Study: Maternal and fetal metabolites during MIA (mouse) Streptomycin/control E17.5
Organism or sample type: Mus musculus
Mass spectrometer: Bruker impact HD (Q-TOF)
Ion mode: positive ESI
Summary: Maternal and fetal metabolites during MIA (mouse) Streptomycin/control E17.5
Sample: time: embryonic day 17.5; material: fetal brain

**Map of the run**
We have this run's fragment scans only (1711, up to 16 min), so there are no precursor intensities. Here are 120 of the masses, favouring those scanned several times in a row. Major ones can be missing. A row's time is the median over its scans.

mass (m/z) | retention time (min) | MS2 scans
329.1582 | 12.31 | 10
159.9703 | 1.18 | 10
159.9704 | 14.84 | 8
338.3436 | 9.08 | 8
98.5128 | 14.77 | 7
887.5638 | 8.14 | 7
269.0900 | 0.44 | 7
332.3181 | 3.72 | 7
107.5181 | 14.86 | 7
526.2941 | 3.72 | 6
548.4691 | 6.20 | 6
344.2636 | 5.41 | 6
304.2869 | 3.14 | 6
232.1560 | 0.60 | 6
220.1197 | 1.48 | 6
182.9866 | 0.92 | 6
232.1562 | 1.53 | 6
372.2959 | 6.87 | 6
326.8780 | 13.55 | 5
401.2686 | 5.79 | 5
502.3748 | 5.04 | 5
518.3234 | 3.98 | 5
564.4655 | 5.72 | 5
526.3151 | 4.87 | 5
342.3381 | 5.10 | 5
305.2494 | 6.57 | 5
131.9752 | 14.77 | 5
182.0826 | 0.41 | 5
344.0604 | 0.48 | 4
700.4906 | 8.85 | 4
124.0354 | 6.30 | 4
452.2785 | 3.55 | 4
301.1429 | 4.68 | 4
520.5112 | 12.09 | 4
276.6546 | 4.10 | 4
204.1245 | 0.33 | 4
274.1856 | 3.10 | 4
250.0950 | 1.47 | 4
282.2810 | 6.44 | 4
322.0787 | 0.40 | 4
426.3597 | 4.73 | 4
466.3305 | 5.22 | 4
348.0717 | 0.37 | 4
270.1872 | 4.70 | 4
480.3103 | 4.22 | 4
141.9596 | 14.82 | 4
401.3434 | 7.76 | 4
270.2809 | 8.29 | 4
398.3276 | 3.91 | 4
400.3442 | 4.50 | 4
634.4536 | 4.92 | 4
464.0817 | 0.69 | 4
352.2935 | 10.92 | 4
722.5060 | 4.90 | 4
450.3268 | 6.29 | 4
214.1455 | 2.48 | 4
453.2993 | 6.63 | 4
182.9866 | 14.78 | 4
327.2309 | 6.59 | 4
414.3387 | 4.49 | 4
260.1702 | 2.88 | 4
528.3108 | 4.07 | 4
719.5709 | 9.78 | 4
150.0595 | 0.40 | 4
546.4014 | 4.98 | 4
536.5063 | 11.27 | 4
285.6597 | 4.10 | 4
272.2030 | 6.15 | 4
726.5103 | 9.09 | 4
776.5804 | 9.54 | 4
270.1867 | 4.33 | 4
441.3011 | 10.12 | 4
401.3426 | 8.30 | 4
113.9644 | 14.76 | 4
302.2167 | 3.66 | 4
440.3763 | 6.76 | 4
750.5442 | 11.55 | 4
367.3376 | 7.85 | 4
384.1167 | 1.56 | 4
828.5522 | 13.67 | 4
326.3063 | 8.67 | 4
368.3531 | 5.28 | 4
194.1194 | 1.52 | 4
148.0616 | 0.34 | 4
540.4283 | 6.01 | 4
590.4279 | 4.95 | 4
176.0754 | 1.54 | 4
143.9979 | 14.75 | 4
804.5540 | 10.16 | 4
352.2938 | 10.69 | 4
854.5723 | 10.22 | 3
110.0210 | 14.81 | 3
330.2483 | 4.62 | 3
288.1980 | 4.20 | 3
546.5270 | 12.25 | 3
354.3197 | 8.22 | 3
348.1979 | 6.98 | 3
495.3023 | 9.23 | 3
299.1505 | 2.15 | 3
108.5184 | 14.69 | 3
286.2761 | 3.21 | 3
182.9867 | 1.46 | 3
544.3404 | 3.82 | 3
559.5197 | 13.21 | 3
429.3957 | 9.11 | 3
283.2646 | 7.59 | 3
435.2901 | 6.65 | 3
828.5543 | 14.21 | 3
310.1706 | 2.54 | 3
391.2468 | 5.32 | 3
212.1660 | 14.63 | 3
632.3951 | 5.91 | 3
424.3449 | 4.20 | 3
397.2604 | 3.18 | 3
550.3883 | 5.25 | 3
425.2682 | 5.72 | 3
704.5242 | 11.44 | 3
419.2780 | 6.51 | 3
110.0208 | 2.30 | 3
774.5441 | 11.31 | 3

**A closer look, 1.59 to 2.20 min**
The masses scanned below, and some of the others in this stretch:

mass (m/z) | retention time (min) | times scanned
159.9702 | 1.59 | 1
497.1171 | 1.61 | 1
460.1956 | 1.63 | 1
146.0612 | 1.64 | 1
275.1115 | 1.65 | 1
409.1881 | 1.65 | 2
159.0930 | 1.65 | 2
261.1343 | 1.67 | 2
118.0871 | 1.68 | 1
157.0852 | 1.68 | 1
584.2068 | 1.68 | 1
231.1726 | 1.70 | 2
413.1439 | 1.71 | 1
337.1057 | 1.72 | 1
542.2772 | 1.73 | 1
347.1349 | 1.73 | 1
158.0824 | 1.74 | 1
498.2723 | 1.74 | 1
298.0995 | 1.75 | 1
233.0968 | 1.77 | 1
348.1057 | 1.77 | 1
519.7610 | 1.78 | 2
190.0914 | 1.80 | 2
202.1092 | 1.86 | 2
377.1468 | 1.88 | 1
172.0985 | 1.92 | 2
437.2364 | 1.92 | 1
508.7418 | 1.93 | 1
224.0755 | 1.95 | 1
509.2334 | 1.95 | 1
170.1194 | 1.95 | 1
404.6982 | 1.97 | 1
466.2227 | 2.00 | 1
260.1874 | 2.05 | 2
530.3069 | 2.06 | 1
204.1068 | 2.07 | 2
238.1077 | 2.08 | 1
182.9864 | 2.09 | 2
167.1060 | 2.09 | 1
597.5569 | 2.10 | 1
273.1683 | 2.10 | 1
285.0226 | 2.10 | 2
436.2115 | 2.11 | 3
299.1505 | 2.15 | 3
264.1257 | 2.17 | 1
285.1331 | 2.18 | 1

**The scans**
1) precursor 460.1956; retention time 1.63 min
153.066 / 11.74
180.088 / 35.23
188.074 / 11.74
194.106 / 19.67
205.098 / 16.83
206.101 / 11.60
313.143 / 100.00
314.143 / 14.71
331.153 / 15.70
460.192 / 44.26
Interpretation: [M+H]+ of C20H25N7O6; best candidate, uncertain: 5-methyltetrahydrofolic acid, CN1c2c(nc(N)[nH]c2=O)NCC1CNc1ccc(C(=O)NC(CCC(=O)O)C(=O)O)cc1. Likely class: Carboxylic acids and derivatives.
Peak assignments: 153.066 = C7H9N2O2+ | 205.098 = C11H13N2O2+ | 331.153 = C15H19N6O3+ | 460.192 = C20H26N7O6+ (precursor)
Structure candidates for C20H25N7O6 [M+H]+, most likely first: 5-methyltetrahydrofolic acid, CN1c2c(nc(N)[nH]c2=O)NCC1CNc1ccc(C(=O)NC(CCC(=O)O)C(=O)O)cc1, p=0.58 | Nc1nc2c(c(=O)[nH]1)NC(CCNc1ccc(C(=O)NC(CCC(=O)O)C(=O)O)cc1)CN2, p=0.11 | something else, p=0.31

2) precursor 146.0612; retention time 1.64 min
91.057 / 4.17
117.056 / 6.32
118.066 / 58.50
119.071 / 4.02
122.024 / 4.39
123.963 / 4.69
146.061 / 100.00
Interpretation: Ion formula C9H8NO+; adduct and structure open. Likely class: Indoles and derivatives. A better scan would help confirm this.
Peak assignments: 118.066 = C8H8N+ (CO lost) | 146.061 = C9H8NO+ (precursor)

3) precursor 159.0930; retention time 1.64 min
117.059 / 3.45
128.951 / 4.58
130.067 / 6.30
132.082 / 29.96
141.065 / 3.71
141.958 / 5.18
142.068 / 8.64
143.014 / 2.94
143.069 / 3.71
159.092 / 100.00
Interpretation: Ion C10H11N2+, likely [M+H]+ of C10H10N2; structure open. A better scan would help confirm this.
Peak assignments: 130.067 = C9H8N+ (CH3N lost) | 132.082 = C9H10N+ (HCN lost) | 159.092 = C10H11N2+ (precursor)
Structure candidates for C10H10N2 [M+H]+, most likely first: 1,2,3,4-tetrahydropyrrolo[2,3-b]indole, c1ccc2c3c([nH]c2c1)NCC3, p=0.21 | 1,5-Naphthalenediamine, Nc1cccc2c(N)cccc12, p=0.06 | something else, p=0.73

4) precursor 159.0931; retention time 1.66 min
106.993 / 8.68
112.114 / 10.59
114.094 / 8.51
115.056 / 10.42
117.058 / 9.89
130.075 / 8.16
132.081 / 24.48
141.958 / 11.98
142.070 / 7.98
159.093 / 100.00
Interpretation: Ion formula C10H11N2+; adduct and structure open. A better scan would help confirm this.

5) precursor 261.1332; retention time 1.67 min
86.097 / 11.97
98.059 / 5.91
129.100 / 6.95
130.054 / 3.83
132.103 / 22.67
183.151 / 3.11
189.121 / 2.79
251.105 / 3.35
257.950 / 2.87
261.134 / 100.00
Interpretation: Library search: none. No formula scored well. Low-mass fragments fit 132.103 C6H14NO2+, 86.097 C5H12N+. Possible markers: 86.097 (leucine or isoleucine immonium).

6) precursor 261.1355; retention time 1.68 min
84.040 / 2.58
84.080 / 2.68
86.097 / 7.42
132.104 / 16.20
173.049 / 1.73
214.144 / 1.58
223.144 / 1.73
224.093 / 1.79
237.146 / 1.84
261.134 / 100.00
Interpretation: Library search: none. Ranked ion formulas (unconfirmed): C13H17N4O2+, score 0.12. Low-mass fragments fit 132.104 C6H14NO2+, 86.097 C5H12N+, 84.080 C5H10N+. Possible markers: 86.097 (leucine or isoleucine immonium), 84.080 (lysine or pipecolate immonium).

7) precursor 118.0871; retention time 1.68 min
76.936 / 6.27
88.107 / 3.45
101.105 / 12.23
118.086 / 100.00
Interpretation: Best ion formula, uncertain: C5H12NO2+.

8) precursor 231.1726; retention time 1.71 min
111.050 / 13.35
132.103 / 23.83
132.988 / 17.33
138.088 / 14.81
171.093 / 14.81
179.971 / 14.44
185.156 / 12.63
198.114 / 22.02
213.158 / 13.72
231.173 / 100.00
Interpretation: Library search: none. No formula scored well. Low-mass fragments fit 132.103 C6H14NO2+.

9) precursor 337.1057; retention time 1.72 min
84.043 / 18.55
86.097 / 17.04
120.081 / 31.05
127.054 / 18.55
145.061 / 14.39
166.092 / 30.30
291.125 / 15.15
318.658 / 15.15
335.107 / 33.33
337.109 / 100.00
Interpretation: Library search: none. No formula scored well. Low-mass fragments fit 145.061 C5H9N2O3+, 86.097 C5H12N+. Possible markers: 86.097 (leucine or isoleucine immonium).

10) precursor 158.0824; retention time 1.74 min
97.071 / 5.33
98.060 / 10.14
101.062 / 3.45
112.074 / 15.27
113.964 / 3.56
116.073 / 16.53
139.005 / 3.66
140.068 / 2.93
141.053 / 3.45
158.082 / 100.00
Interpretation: Ion C7H12NO3+, likely [M+H]+ of C7H11NO3; structure open.

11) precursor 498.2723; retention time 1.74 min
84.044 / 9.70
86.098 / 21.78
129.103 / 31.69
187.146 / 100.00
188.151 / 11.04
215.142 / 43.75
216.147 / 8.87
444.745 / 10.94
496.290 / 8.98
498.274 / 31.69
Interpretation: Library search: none. No formula scored well. Low-mass fragments fit 86.098 C5H12N+. Possible markers: 86.098 (leucine or isoleucine immonium).

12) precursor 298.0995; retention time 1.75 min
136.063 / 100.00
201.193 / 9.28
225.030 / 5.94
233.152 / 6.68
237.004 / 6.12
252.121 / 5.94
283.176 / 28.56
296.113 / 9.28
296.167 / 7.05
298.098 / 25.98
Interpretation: Ion C11H16N5O3S+, likely [M+H]+ of C11H15N5O3S; structure open. A better scan would help confirm this.
Peak assignments: 136.063 = C5H6N5+ | 298.098 = C11H16N5O3S+ (precursor)
Structure candidates for C11H15N5O3S [M+H]+, most likely first: 5'-methylthioadenosine, CSCC1OC(n2cnc3c(N)ncnc32)C(O)C1O, p=0.27 | CSC1C(O)C(CO)OC1n1cnc2c(N)ncnc21, p=0.08 | CC1(n2cnc3c(N)ncnc32)OC(CO)C(O)C1S, p=0.07 | 2-(6-aminopurin-9-yl)-5-(1-sulfanylethyl)oxolane-3,4-diol, CC(S)C1OC(n2cnc3c(N)ncnc32)C(O)C1O, p=0.03 | something else, p=0.55

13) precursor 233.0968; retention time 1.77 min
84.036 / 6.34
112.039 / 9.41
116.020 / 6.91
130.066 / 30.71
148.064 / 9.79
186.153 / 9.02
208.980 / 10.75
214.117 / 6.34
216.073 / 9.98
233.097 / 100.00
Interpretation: Best ion formula, uncertain: C9H17N2O3S+.

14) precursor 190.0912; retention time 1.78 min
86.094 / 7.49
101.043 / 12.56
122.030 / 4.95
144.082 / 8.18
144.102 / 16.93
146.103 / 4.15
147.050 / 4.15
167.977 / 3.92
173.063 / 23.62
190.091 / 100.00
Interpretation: Best ion formula, uncertain: C8H16NO2S+. A better scan would help confirm this.

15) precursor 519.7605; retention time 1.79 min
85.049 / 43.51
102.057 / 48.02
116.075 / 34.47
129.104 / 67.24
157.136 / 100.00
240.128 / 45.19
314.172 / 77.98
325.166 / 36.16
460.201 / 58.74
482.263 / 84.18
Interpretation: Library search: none. No formula scored well. Low-mass fragments fit 102.057 C4H8NO2+.

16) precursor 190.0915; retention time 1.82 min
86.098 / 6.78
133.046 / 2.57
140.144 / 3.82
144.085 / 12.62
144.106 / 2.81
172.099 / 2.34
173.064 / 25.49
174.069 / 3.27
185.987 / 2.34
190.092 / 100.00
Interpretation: Ion C8H16NO2S+, likely [M+H]+ of C8H15NO2S; structure open. A better scan would help confirm this.
Peak assignments: 86.098 = C5H12N+ | 144.085 = C7H14NS+ (CH2O2 lost) | 173.064 = C8H13O2S+ (NH3 lost) | 190.092 = C8H16NO2S+ (precursor)

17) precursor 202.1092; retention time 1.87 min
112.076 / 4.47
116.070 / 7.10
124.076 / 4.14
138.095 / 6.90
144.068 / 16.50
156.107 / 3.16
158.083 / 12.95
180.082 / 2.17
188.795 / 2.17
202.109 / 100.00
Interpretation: Ion formula C9H16NO4+; adduct and structure open. A better scan would help confirm this.

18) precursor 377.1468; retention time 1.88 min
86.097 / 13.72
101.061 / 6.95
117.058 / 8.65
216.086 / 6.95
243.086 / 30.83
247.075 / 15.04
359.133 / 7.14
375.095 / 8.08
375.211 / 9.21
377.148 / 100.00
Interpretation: [M+H]+ of C17H20N4O6; best candidate, uncertain: Riboflavin, Cc1cc2nc3c(=O)[nH]c(=O)nc-3n(CC(O)C(O)C(O)CO)c2cc1C. Likely class: Pteridines and derivatives.
Peak assignments: 86.097 = C5H12N+ | 101.061 = C5H9O2+ | 377.148 = C17H21N4O6+ (precursor)
Structure candidates for C17H20N4O6 [M+H]+, most likely first: Riboflavin, Cc1cc2nc3c(=O)[nH]c(=O)nc-3n(CC(O)C(O)C(O)CO)c2cc1C, p=0.58 | Cc1ccc2c(nc3c(=O)[nH]c(=O)nc-3n2CC(O)C(O)C(O)CO)c1C, p=0.09 | something else, p=0.33

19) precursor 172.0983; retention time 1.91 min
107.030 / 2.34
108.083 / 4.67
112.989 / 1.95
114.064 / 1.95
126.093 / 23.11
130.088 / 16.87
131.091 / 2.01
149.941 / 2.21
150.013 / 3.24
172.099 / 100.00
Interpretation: Ion C8H14NO3+, likely [M+H]+ of C8H13NO3; structure open. A better scan would help confirm this.
Peak assignments: 126.093 = C7H12NO+ (CH2O2 lost) | 130.088 = C6H12NO2+ (C2H2O lost) | 172.099 = C8H14NO3+ (precursor)

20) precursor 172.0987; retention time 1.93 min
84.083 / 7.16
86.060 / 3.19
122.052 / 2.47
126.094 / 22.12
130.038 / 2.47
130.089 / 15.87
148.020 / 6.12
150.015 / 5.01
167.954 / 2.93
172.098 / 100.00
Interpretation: Best ion formula, uncertain: C8H14NO3+. A better scan would help confirm this.

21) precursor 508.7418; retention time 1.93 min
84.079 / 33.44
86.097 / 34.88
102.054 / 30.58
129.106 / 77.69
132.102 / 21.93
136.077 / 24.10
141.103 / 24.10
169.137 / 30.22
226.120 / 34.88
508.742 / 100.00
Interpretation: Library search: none. No formula scored well. Low-mass fragments fit 86.097 C5H12N+. Possible markers: 86.097 (leucine or isoleucine immonium).

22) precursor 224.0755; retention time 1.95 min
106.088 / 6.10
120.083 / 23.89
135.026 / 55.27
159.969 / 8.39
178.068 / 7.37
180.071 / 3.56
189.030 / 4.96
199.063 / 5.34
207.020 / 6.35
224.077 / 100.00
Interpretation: [M+H]+ of C11H13NO2S; best candidate, uncertain: 2-benzyl-1,3-thiazolidine-4-carboxylic acid, O=C(O)C1CSC(Cc2ccccc2)N1. Likely class: Carboxylic acids and derivatives. A better scan would help confirm this.
Peak assignments: 120.083 = C8H10N+ | 135.026 = C8H7S+ (C3H7NO2 lost) | 178.068 = C10H12NS+ (CH2O2 lost) | 224.077 = C11H14NO2S+ (precursor)
Structure candidates for C11H13NO2S [M+H]+, most likely first: 2-benzyl-1,3-thiazolidine-4-carboxylic acid, O=C(O)C1CSC(Cc2ccccc2)N1, p=0.60 | 2-(4-methylphenyl)-1,3-thiazolidine-4-carboxylic acid, Cc1ccc(C2NC(C(=O)O)CS2)cc1, p=0.04 | something else, p=0.36

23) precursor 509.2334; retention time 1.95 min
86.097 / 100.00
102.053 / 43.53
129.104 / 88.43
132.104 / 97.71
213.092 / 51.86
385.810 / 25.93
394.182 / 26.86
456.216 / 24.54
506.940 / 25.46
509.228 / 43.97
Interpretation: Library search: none. No formula scored well. Low-mass fragments fit 132.104 C6H14NO2+, 129.104 C6H13N2O+, 86.097 C5H12N+. Possible markers: 86.097 (leucine or isoleucine immonium).

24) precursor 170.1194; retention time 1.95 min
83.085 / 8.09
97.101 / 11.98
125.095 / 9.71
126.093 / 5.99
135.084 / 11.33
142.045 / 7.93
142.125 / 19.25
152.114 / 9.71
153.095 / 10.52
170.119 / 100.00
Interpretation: Best ion formula, uncertain: C9H16NO2+. A better scan would help confirm this.

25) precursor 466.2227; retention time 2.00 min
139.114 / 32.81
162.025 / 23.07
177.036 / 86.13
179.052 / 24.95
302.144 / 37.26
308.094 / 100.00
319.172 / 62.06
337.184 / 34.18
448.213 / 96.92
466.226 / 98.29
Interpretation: Tentatively CCCCCC(O)C(CCO)SCC(NC(=O)CCC(N)C(=O)O)C(=O)NCC(=O)O or a related isomer (C19H35N3O8S, [M+H]+). Likely class: Carboxylic acids and derivatives.
Peak assignments: 302.144 = C14H24NO4S+ | 308.094 = C10H18N3O6S+ | 319.172 = C14H27N2O4S+ | 448.213 = C19H34N3O7S+ (H2O lost) | 466.226 = C19H36N3O8S+ (precursor)
Structure candidates for C19H35N3O8S [M+H]+, most likely first: CCCCCC(O)C(CCO)SCC(NC(=O)CCC(N)C(=O)O)C(=O)NCC(=O)O, p=0.35 | something else, p=0.65

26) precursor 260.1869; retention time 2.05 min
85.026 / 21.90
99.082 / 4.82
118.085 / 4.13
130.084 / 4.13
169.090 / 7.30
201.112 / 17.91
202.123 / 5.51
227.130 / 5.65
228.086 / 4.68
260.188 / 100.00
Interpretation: Ion formula C13H26NO4+; adduct and structure open.

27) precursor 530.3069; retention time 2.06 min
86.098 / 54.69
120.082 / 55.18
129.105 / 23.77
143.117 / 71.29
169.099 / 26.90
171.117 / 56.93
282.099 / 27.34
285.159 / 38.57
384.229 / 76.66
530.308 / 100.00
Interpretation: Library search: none. No formula scored well. Low-mass fragments fit 120.082 C8H10N+, 86.098 C5H12N+. Possible markers: 120.082 (phenylalanine immonium), 86.098 (leucine or isoleucine immonium).

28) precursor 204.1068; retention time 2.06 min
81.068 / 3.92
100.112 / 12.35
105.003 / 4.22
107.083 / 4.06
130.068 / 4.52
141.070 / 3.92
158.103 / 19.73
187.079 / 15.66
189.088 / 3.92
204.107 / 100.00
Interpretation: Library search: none. No formula scored well. Low-mass fragments fit 100.112 C6H14N+.

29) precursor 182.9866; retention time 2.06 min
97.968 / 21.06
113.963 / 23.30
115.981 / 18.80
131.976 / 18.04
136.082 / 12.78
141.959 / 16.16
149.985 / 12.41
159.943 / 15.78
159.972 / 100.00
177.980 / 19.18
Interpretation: Likely inorganic or metal-containing ion.

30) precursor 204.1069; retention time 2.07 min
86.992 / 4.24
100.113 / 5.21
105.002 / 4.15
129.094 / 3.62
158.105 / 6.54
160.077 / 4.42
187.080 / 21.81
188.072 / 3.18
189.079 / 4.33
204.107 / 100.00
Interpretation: Ion formula C9H18NO2S+; adduct and structure open. A better scan would help confirm this.

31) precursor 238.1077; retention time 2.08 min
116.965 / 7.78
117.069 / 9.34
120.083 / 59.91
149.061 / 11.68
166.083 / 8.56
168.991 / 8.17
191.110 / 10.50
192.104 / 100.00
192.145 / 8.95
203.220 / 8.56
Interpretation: Tentatively N-lactoyl-phenylalanine, CC(O)C(=O)NC(Cc1ccccc1)C(=O)O or a related isomer (C12H15NO4, [M+H]+). Likely class: Carboxylic acids and derivatives.
Peak assignments: 149.061 = C9H9O2+ (C3H7NO2 lost) | 192.104 = C11H14NO2+ (CH2O2 lost)
Structure candidates for C12H15NO4 [M+H]+, most likely first: N-lactoyl-phenylalanine, CC(O)C(=O)NC(Cc1ccccc1)C(=O)O, p=0.36 | something else, p=0.64

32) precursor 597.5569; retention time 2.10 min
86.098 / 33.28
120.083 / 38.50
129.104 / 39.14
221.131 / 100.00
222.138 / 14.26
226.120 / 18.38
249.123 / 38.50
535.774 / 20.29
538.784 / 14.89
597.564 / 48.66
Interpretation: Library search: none. No formula scored well. Low-mass fragments fit 86.098 C5H12N+. Possible markers: 86.098 (leucine or isoleucine immonium).

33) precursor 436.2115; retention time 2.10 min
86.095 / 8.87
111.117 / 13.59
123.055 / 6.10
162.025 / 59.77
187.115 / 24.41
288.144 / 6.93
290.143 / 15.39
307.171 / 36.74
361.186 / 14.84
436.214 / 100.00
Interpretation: Best ion formula, uncertain: C18H34N3O7S+.
Peak assignments: 111.117 = C8H15+ | 123.055 = C6H7N2O+ | 187.115 = C10H19OS+ | 307.171 = C13H27N2O4S+ | 436.214 = C18H34N3O7S+ (precursor)
Structure candidates for C18H33N3O7S [M+H]+, most likely first: Glutamyl-S-(C8H17O)-cysteinylglycine, CCCCCCCC(O)SCC(NC(=O)CCC(N)C(=O)O)C(=O)NCC(=O)O, p=0.13 | CCC(O)CCCCCSCC(NC(=O)CCC(N)C(=O)O)C(=O)NCC(=O)O (in silico), p=0.05 | NC(CCC(=O)NC(CSCCCCCCCCO)C(=O)NCC(=O)O)C(=O)O (in silico), p=0.04 | something else, p=0.78

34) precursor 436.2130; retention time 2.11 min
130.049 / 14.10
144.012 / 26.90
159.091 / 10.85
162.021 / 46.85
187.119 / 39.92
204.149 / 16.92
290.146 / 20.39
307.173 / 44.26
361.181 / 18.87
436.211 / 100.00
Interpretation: [M+H]+ of C18H33N3O7S; probably Glutamyl-S-(C8H17O)-cysteinylglycine, CCCCCCCC(O)SCC(NC(=O)CCC(N)C(=O)O)C(=O)NCC(=O)O or a near isomer. Likely class: Carboxylic acids and derivatives.
Peak assignments: 144.012 = C5H6NO2S+ | 204.149 = C12H18N3+ | 361.181 = C16H29N2O5S+ (C2H5NO2 lost) | 436.211 = C18H34N3O7S+ (precursor)
Structure candidates for C18H33N3O7S [M+H]+, most likely first: Glutamyl-S-(C8H17O)-cysteinylglycine, CCCCCCCC(O)SCC(NC(=O)CCC(N)C(=O)O)C(=O)NCC(=O)O, p=0.11 | NC(CCC(=O)NC(CSCCCCCCCCO)C(=O)NCC(=O)O)C(=O)O (in silico), p=0.05 | CCC(O)CCCCCSCC(NC(=O)CCC(N)C(=O)O)C(=O)NCC(=O)O (in silico), p=0.05 | something else, p=0.79

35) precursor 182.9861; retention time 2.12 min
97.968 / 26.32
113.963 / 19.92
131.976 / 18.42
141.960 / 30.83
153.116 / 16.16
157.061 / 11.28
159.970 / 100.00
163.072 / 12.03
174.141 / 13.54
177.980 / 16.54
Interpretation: Likely inorganic or metal-containing ion.

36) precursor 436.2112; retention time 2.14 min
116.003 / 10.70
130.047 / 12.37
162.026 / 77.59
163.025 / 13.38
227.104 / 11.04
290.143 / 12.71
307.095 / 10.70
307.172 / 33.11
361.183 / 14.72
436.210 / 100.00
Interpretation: Best ion formula, uncertain: C18H34N3O7S+.
Peak assignments: 163.025 = C5H7O6+ | 227.104 = C10H15N2O4+ | 290.143 = C13H24NO4S+ | 307.095 = C11H19N2O6S+ | 307.172 = C13H27N2O4S+ | 361.183 = C16H29N2O5S+ (C2H5NO2 lost) | 436.210 = C18H34N3O7S+ (precursor)
Structure candidates for C18H33N3O7S [M+H]+, most likely first: Glutamyl-S-(C8H17O)-cysteinylglycine, CCCCCCCC(O)SCC(NC(=O)CCC(N)C(=O)O)C(=O)NCC(=O)O, p=0.06 | CCC(O)CCCCCSCC(NC(=O)CCC(N)C(=O)O)C(=O)NCC(=O)O (in silico), p=0.05 | something else, p=0.89

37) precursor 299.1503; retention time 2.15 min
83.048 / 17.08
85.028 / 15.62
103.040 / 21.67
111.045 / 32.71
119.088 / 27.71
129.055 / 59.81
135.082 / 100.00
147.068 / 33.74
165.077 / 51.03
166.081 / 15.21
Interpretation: Best ion formula, uncertain: C15H23O6+.
Peak assignments: 85.028 = C4H5O2+ | 103.040 = C4H7O3+ | 111.045 = C6H7O2+ | 129.055 = C6H9O3+ | 135.082 = C9H11O+ | 165.077 = C6H13O5+

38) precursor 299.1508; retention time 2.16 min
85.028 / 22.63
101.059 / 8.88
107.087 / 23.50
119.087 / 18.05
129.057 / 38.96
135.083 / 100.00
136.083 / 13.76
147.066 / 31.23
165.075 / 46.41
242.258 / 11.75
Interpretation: Ion formula C15H23O6+; adduct and structure open. A better scan would help confirm this. Much of the strong signal is not assigned to this ion.

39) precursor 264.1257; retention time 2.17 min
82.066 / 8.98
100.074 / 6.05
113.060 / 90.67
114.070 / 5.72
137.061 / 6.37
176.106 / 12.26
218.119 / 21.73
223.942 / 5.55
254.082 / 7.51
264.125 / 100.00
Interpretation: Best ion formula, uncertain: C14H18NO4+. A better scan would help confirm this.
Peak assignments: 82.066 = C5H8N+ | 113.060 = C6H9O2+ | 137.061 = C8H9O2+ | 218.119 = C13H16NO2+ (CH2O2 lost) | 264.125 = C14H18NO4+ (precursor)

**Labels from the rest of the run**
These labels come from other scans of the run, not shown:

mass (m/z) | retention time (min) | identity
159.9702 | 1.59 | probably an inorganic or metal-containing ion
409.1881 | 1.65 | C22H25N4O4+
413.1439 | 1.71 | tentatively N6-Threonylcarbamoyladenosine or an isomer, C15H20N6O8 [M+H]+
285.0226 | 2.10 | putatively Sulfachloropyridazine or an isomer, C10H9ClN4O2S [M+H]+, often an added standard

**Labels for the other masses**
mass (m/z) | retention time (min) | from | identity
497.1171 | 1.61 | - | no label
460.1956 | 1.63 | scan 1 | tentatively 5-methyltetrahydrofolic acid, C20H25N7O6 [M+H]+
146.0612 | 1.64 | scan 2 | probably C9H8NO+
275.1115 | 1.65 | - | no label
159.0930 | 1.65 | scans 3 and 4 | probably C10H10N2 [M+H]+
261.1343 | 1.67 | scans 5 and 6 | no label
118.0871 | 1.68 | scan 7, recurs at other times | tentatively C5H12NO2+ (perhaps background, or a peak's tail)
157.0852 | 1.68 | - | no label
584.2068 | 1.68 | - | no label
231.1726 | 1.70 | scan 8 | no label
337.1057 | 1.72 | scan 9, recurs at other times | no label (perhaps background, or a peak's tail)
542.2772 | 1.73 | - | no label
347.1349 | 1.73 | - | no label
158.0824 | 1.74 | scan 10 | probably C7H11NO3 [M+H]+
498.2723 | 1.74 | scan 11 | no label
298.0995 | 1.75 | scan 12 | probably C11H15N5O3S [M+H]+
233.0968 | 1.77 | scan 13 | tentatively C9H17N2O3S+
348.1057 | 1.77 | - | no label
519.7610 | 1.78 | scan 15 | no label
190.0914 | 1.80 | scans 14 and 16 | probably C8H15NO2S [M+H]+
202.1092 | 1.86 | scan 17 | probably C9H16NO4+
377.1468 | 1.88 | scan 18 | tentatively Riboflavin, C17H20N4O6 [M+H]+
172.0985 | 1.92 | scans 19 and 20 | probably C8H13NO3 [M+H]+
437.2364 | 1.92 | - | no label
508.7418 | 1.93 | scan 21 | no label
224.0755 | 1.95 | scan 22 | tentatively 2-benzyl-1,3-thiazolidine-4-carboxylic acid, C11H13NO2S [M+H]+
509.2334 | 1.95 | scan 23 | no label
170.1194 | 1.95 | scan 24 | tentatively C9H16NO2+
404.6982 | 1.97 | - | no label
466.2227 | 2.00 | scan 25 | tentatively CCCCCC(O)C(CCO)SCC(NC(=O)CCC(N)C(=O)O)C(=O)NCC(=O)O or an isomer, C19H35N3O8S [M+H]+
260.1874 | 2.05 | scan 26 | probably C13H26NO4+
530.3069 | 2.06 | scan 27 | no label
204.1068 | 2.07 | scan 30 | probably C9H18NO2S+
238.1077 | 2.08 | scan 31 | tentatively N-lactoyl-phenylalanine or an isomer, C12H15NO4 [M+H]+
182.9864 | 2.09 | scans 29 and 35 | probably an inorganic or metal-containing ion
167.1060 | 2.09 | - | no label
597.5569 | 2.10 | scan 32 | no label
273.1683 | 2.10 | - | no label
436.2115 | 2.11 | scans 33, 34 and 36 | likely Glutamyl-S-(C8H17O)-cysteinylglycine or an isomer, C18H33N3O7S [M+H]+
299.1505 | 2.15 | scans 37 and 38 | tentatively C15H23O6+
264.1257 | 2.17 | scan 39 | tentatively C14H18NO4+
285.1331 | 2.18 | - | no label